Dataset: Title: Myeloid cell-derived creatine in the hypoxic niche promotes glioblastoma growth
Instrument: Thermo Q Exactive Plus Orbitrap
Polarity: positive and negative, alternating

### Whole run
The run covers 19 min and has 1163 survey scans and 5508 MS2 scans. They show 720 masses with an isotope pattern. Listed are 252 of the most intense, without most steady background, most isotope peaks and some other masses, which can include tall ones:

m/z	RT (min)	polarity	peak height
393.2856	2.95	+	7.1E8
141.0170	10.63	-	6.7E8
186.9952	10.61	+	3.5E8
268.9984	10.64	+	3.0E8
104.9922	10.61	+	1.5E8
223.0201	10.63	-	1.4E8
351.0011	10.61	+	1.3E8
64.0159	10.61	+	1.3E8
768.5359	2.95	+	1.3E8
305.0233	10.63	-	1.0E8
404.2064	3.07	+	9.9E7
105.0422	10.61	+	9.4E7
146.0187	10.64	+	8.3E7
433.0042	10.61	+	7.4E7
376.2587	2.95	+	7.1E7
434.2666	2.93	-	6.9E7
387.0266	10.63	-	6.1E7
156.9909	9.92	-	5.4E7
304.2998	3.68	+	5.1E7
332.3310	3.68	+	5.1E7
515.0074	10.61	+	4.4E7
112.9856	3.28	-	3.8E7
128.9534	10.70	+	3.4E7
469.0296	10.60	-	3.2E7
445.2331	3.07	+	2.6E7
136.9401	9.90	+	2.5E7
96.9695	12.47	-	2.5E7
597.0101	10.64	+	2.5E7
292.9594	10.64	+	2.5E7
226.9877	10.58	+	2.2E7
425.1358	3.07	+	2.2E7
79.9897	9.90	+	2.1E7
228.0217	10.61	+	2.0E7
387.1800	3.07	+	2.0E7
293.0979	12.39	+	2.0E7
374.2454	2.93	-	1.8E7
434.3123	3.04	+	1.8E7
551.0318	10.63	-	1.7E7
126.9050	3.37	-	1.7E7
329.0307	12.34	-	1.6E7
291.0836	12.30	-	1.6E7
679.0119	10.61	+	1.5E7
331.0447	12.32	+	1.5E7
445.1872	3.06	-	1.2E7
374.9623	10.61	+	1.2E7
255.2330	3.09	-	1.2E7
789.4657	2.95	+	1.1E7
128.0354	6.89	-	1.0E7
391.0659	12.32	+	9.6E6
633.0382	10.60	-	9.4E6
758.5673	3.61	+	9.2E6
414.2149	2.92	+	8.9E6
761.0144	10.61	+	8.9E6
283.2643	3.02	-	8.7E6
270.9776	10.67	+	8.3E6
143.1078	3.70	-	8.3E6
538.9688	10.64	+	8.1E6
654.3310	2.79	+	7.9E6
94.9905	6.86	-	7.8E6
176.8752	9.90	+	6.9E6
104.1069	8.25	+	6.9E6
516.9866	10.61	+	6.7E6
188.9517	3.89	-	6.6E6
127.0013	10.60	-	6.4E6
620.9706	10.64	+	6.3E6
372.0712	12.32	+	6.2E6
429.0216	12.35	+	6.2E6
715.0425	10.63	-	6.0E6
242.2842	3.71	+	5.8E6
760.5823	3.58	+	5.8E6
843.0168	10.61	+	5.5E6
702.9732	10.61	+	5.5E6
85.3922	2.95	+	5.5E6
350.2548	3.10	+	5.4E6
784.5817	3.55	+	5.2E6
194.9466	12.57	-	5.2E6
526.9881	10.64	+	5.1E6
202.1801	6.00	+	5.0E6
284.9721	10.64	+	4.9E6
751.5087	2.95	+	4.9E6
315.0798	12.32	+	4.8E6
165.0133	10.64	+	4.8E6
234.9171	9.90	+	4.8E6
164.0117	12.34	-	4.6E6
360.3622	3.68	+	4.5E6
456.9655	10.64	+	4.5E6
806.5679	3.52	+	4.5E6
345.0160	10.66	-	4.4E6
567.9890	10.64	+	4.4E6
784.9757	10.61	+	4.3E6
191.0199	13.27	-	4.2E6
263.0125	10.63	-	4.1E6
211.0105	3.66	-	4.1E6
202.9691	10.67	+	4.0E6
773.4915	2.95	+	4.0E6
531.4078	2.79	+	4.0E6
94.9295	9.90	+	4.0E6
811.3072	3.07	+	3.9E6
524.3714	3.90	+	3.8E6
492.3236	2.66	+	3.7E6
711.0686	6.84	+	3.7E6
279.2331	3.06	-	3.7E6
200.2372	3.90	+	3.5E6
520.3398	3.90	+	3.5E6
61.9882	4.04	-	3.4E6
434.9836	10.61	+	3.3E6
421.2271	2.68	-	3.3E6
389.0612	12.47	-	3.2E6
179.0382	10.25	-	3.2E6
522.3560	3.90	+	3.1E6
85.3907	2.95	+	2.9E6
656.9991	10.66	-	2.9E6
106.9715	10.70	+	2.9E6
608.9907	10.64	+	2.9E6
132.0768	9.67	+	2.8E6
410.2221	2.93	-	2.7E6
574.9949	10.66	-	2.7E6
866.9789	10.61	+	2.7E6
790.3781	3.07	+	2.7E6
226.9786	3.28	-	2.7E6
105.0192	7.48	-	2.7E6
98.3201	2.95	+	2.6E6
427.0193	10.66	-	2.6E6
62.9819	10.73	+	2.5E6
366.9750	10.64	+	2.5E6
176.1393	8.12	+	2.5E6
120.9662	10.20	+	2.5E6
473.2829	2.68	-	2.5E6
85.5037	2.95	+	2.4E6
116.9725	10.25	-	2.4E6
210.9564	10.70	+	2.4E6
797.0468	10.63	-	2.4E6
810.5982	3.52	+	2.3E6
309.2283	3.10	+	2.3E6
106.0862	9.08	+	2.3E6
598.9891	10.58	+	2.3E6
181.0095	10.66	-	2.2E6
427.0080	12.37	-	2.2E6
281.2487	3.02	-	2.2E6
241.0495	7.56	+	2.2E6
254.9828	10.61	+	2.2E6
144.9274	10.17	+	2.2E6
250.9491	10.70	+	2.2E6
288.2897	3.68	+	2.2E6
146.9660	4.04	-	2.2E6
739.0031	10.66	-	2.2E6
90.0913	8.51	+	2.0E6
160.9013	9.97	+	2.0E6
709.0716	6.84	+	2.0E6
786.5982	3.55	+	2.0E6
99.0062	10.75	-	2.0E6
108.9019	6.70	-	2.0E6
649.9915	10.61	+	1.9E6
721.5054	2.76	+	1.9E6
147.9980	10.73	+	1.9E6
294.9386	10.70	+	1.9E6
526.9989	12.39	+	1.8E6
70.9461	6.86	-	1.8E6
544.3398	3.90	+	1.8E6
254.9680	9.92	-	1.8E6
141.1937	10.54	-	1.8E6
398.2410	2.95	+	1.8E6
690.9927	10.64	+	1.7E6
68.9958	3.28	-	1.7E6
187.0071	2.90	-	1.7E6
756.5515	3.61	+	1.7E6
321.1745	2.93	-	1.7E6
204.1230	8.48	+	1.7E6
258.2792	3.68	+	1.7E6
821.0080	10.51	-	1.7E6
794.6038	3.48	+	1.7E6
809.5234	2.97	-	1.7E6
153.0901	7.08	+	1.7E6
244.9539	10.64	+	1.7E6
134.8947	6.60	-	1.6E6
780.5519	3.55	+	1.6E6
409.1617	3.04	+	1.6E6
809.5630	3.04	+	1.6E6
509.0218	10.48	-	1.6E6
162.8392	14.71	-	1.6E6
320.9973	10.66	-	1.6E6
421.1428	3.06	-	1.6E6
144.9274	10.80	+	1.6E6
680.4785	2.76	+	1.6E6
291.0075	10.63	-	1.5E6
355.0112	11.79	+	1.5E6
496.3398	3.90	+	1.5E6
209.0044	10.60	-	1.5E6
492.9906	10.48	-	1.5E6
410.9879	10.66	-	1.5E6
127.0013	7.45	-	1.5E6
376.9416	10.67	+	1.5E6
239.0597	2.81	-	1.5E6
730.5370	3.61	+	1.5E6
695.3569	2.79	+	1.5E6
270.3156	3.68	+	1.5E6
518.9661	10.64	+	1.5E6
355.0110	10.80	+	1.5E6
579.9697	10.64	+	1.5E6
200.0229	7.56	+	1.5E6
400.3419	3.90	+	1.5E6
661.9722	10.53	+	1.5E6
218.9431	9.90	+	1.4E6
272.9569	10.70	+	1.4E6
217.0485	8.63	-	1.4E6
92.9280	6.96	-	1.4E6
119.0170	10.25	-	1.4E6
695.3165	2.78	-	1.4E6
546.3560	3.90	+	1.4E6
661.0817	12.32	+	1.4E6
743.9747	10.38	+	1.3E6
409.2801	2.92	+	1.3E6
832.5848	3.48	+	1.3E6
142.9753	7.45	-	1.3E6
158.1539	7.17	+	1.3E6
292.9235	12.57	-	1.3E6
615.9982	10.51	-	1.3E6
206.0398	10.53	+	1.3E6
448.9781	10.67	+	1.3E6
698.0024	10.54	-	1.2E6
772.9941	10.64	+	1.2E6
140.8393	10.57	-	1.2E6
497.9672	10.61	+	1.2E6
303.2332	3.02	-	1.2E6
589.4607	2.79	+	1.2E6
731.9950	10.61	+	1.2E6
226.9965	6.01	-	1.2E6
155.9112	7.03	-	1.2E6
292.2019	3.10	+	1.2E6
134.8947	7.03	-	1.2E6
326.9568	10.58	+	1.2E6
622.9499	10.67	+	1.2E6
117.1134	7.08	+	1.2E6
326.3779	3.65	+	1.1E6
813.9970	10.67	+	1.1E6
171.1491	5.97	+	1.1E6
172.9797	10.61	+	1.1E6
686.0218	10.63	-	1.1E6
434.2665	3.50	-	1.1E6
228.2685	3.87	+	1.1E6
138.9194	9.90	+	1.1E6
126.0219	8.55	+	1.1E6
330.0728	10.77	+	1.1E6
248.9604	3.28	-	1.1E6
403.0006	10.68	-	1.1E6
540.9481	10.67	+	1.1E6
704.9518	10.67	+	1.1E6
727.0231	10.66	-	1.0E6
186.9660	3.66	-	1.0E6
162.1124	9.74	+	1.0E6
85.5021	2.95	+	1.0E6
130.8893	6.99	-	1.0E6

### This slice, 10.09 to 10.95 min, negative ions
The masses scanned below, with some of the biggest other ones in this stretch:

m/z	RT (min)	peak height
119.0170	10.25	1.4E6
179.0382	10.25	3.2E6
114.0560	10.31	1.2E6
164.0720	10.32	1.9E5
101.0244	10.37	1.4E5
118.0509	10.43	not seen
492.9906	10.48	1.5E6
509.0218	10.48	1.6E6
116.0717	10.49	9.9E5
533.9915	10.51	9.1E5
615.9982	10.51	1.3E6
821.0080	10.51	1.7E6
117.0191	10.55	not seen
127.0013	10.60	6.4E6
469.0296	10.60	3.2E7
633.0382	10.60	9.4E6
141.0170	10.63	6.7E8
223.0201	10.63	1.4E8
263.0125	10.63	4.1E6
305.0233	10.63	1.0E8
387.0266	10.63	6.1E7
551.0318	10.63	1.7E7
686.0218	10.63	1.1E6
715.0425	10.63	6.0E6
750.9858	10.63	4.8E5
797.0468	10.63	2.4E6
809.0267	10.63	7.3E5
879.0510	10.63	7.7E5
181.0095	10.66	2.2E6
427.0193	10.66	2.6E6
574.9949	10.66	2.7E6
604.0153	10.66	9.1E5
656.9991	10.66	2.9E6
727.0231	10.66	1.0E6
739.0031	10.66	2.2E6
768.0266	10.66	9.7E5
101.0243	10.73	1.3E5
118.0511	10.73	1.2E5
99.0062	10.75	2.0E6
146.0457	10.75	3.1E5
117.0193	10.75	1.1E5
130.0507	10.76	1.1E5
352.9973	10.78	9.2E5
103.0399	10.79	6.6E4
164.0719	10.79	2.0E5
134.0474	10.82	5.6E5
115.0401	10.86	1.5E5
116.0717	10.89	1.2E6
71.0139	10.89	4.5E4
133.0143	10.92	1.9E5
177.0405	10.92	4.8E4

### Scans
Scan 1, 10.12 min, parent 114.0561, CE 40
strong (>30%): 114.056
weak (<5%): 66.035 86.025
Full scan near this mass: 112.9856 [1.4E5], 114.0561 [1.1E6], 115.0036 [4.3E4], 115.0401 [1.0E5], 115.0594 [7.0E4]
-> Proline, O=C(O)C1CCCN1 or a close isomer (C5H9NO2, [M-H]-). Likely class: Carboxylic acids and derivatives.
Structure candidates for C5H9NO2 [M-H]-, most likely first:
  Proline, O=C(O)C1CCCN1 (0.48)
  something else (0.52)

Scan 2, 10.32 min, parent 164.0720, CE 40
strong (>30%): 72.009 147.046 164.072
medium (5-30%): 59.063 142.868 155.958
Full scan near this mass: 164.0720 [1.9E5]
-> [M-H]- of C9H11NO2: Phenylalanine, NC(Cc1ccccc1)C(=O)O. Likely class: Carboxylic acids and derivatives.
Structure candidates for C9H11NO2 [M-H]-, most likely first:
  Phenylalanine, NC(Cc1ccccc1)C(=O)O (0.93)
  something else (0.07)

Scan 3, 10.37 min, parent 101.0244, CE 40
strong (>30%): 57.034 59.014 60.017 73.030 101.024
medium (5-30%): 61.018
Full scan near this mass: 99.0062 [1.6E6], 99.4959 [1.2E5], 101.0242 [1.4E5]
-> C4H5O3-; most likely C4H6O3 as [M-H]-. No structure assigned.
Structure candidates for C4H6O3 [M-H]-, most likely first:
  2-Oxobutyric acid, CCC(=O)C(=O)O (0.06)
  3-hydroxybut-2-enoic acid, CC(O)=CC(=O)O (0.06)
  Methylmalonic acid semialdehyde, CC(C=O)C(=O)O (0.04)
  something else (0.84)

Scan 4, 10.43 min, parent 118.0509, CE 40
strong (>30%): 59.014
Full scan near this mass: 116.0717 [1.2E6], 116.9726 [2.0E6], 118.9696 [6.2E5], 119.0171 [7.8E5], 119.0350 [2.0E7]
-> C4H8NO3-; most likely C4H9NO3 as [M-H]-. No structure assigned. Likely class: Carboxylic acids and derivatives.
Structure candidates for C4H9NO3 [M-H]-, most likely first:
  threonine, CC(O)C(N)C(=O)O (0.44)
  N-hydroxy-N-(2-hydroxyethyl)acetamide, CC(=O)N(O)CCO (0.09)
  .gamma.-Amino-.beta.-hydroxybutyric acid, NCC(O)CC(=O)O (0.08)
  N-ethoxy-N-hydroxyacetamide, CCON(O)C(C)=O (0.08)
  N-hydroxy-N-(1-hydroxyethyl)acetamide, CC(=O)N(O)C(C)O (0.05)
  something else (0.26)

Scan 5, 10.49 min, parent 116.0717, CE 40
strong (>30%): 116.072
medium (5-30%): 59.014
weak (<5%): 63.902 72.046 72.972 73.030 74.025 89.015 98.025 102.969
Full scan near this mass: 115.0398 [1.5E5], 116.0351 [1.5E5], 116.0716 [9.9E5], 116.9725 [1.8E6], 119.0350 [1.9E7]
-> Ion formula C5H10NO2-; adduct and structure open. Likely class: Carboxylic acids and derivatives.

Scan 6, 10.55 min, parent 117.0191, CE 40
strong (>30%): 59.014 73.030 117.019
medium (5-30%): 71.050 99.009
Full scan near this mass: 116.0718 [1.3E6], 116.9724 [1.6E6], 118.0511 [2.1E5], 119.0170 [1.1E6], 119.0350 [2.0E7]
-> C4H5O4-; most likely C4H6O4 as [M-H]-. No structure assigned.

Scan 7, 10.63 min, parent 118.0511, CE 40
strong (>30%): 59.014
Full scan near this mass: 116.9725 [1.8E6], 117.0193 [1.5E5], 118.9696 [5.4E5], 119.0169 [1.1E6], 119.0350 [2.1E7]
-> C4H8NO3-; most likely C4H9NO3 as [M-H]-. No structure assigned. Likely class: Carboxylic acids and derivatives.
Structure candidates for C4H9NO3 [M-H]-, most likely first:
  threonine, CC(O)C(N)C(=O)O (0.44)
  N-hydroxy-N-(2-hydroxyethyl)acetamide, CC(=O)N(O)CCO (0.09)
  .gamma.-Amino-.beta.-hydroxybutyric acid, NCC(O)CC(=O)O (0.08)
  N-ethoxy-N-hydroxyacetamide, CCON(O)C(C)=O (0.08)
  N-hydroxy-N-(1-hydroxyethyl)acetamide, CC(=O)N(O)C(C)O (0.05)
  something else (0.26)

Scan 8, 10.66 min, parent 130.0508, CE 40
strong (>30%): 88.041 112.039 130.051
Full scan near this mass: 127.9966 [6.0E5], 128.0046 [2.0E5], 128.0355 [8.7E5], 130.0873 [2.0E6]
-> C5H8NO3-; most likely C5H9NO3 as [M-H]-. No structure assigned. Likely class: Carboxylic acids and derivatives.
Structure candidates for C5H9NO3 [M-H]-, most likely first:
  N-acetylalanine, CC(=O)NC(C)C(=O)O (0.14)
  4-hydroxyproline, O=C(O)C1CC(O)CN1 (0.10)
  something else (0.76)

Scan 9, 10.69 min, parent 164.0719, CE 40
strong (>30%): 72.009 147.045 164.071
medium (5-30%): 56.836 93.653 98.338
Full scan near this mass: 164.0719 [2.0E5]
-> Precursor loses NH3 to 147.045. [M-H]- of C9H11NO2; best candidate, uncertain: Phenylalanine, NC(Cc1ccccc1)C(=O)O.
Structure candidates for C9H11NO2 [M-H]-, most likely first:
  Phenylalanine, NC(Cc1ccccc1)C(=O)O (0.66)
  something else (0.34)

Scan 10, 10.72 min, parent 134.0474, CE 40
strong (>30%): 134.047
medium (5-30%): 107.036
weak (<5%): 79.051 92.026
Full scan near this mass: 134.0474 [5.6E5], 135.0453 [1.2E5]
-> Ion formula C5H4N5-; adduct and structure open.

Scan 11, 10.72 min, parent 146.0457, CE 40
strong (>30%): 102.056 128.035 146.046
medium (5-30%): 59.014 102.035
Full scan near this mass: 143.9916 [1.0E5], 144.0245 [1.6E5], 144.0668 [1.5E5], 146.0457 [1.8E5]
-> Precursor loses H2O to 128.035, CO2 to 102.056. Likely glutamic acid, NC(CCC(=O)O)C(=O)O (C5H9NO4, [M-H]-). Likely class: Carboxylic acids and derivatives.
Structure candidates for C5H9NO4 [M-H]-, most likely first:
  glutamic acid, NC(CCC(=O)O)C(=O)O (0.87)
  something else (0.13)

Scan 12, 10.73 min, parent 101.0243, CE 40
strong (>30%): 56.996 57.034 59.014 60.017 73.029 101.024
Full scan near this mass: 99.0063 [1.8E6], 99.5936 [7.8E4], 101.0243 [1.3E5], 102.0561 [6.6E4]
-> C4H5O3-; most likely C4H6O3 as [M-H]-. No structure assigned.

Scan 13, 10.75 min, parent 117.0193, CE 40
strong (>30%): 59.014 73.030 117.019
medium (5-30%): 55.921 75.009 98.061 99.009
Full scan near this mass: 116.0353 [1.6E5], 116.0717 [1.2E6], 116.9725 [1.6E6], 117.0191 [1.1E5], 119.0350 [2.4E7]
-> C4H5O4-; most likely C4H6O4 as [M-H]-. No structure assigned.
Structure candidates for C4H6O4 [M-H]-, most likely first:
  Succinic acid, O=C(O)CCC(=O)O (0.37)
  something else (0.63)

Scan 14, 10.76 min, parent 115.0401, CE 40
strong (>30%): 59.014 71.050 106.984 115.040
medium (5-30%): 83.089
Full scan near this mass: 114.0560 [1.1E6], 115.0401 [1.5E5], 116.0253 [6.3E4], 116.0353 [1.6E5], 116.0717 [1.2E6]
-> C5H7O3-; most likely C5H8O3 as [M-H]-. No structure assigned.

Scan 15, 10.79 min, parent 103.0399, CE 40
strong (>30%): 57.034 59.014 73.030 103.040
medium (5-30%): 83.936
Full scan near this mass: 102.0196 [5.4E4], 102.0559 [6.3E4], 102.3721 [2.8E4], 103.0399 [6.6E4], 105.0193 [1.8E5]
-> Ion formula C4H7O3-; adduct and structure open.

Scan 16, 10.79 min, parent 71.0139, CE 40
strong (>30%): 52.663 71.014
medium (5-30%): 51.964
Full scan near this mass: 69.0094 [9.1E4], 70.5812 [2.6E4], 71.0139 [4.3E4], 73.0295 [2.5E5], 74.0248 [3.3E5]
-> Ion formula C3H3O2-; adduct and structure open. May be an in-source fragment.

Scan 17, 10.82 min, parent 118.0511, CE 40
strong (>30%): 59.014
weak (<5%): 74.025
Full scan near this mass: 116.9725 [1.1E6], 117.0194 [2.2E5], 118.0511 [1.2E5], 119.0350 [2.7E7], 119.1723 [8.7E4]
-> C4H8NO3-; most likely C4H9NO3 as [M-H]-. No structure assigned. Likely class: Carboxylic acids and derivatives.
Structure candidates for C4H9NO3 [M-H]-, most likely first:
  threonine, CC(O)C(N)C(=O)O (0.44)
  N-hydroxy-N-(2-hydroxyethyl)acetamide, CC(=O)N(O)CCO (0.09)
  .gamma.-Amino-.beta.-hydroxybutyric acid, NCC(O)CC(=O)O (0.08)
  N-ethoxy-N-hydroxyacetamide, CCON(O)C(C)=O (0.08)
  N-hydroxy-N-(1-hydroxyethyl)acetamide, CC(=O)N(O)C(C)O (0.05)
  something else (0.26)

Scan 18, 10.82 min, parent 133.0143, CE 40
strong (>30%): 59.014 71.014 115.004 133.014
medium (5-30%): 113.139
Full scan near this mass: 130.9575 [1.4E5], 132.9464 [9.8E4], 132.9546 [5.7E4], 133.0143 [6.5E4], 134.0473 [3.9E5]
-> Ion formula C4H5O5-; adduct and structure open.

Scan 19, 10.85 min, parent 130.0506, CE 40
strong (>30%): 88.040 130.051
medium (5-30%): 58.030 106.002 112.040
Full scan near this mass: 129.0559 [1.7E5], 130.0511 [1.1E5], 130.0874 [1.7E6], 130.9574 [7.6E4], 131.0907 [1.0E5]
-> Precursor loses C2H2O to 88.040. C5H8NO3-; most likely C5H9NO3 as [M-H]-. No structure assigned. The spectrum may be mixed.
Structure candidates for C5H9NO3 [M-H]-, most likely first:
  N-acetylalanine, CC(=O)NC(C)C(=O)O (0.30)
  something else (0.70)

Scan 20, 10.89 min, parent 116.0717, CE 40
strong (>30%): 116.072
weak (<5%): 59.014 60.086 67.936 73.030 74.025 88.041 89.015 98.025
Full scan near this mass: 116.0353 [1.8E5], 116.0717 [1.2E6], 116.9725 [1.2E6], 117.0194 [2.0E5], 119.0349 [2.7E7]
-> Ion formula C5H10NO2-; adduct and structure open. Likely class: Carboxylic acids and derivatives.

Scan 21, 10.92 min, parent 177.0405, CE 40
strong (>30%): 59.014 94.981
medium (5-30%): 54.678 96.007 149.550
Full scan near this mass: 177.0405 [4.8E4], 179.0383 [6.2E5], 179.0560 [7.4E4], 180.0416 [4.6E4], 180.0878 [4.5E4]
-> Tentative composition C6H9O6-.

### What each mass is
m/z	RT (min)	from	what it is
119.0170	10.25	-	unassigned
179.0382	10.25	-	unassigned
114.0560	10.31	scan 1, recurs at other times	Proline or an isomer, C5H9NO2 [M-H]- (perhaps background, or a peak's tail)
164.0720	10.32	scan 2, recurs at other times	Phenylalanine, C9H11NO2 [M-H]- (perhaps background, or a peak's tail)
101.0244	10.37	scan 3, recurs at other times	probably C4H6O3 [M-H]- (perhaps background, or a peak's tail)
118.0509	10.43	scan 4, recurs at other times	probably C4H9NO3 [M-H]- (not in the survey scan, so doubtful) (perhaps background, or a peak's tail)
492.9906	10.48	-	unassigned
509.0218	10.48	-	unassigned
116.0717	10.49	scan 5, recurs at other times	C5H10NO2- (perhaps background, or a peak's tail)
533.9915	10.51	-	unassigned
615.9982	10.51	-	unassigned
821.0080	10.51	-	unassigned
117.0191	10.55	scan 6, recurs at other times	probably C4H6O4 [M-H]- (not in the survey scan, so doubtful) (perhaps background, or a peak's tail)
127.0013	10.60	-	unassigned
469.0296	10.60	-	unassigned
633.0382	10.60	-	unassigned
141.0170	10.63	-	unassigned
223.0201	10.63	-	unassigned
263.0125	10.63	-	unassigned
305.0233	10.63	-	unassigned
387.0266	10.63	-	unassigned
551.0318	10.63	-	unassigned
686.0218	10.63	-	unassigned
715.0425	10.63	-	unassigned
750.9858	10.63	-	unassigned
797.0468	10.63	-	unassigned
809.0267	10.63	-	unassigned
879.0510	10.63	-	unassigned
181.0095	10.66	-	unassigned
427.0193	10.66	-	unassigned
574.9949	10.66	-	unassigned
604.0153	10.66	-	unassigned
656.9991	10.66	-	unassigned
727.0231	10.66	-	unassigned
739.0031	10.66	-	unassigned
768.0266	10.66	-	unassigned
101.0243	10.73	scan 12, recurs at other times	probably C4H6O3 [M-H]- (perhaps background, or a peak's tail)
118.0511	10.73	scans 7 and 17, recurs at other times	probably C4H9NO3 [M-H]- (perhaps background, or a peak's tail)
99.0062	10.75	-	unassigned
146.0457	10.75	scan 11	likely glutamic acid, C5H9NO4 [M-H]-
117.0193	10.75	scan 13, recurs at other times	probably C4H6O4 [M-H]- (perhaps background, or a peak's tail)
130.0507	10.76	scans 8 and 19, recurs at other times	probably C5H9NO3 [M-H]- (perhaps background, or a peak's tail)
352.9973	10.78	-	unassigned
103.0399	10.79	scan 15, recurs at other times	C4H7O3- (perhaps background, or a peak's tail)
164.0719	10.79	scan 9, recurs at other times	tentatively Phenylalanine, C9H11NO2 [M-H]- (perhaps background, or a peak's tail)
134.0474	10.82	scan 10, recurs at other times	C5H4N5- (perhaps background, or a peak's tail)
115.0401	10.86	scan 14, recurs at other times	probably C5H8O3 [M-H]- (perhaps background, or a peak's tail)
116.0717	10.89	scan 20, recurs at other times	C5H10NO2- (perhaps background, or a peak's tail)
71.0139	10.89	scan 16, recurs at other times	probably C3H3O2- (perhaps background, or a peak's tail)
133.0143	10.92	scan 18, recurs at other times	C4H5O5- (perhaps background, or a peak's tail)
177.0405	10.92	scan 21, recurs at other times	tentatively C6H9O6- (perhaps background, or a peak's tail)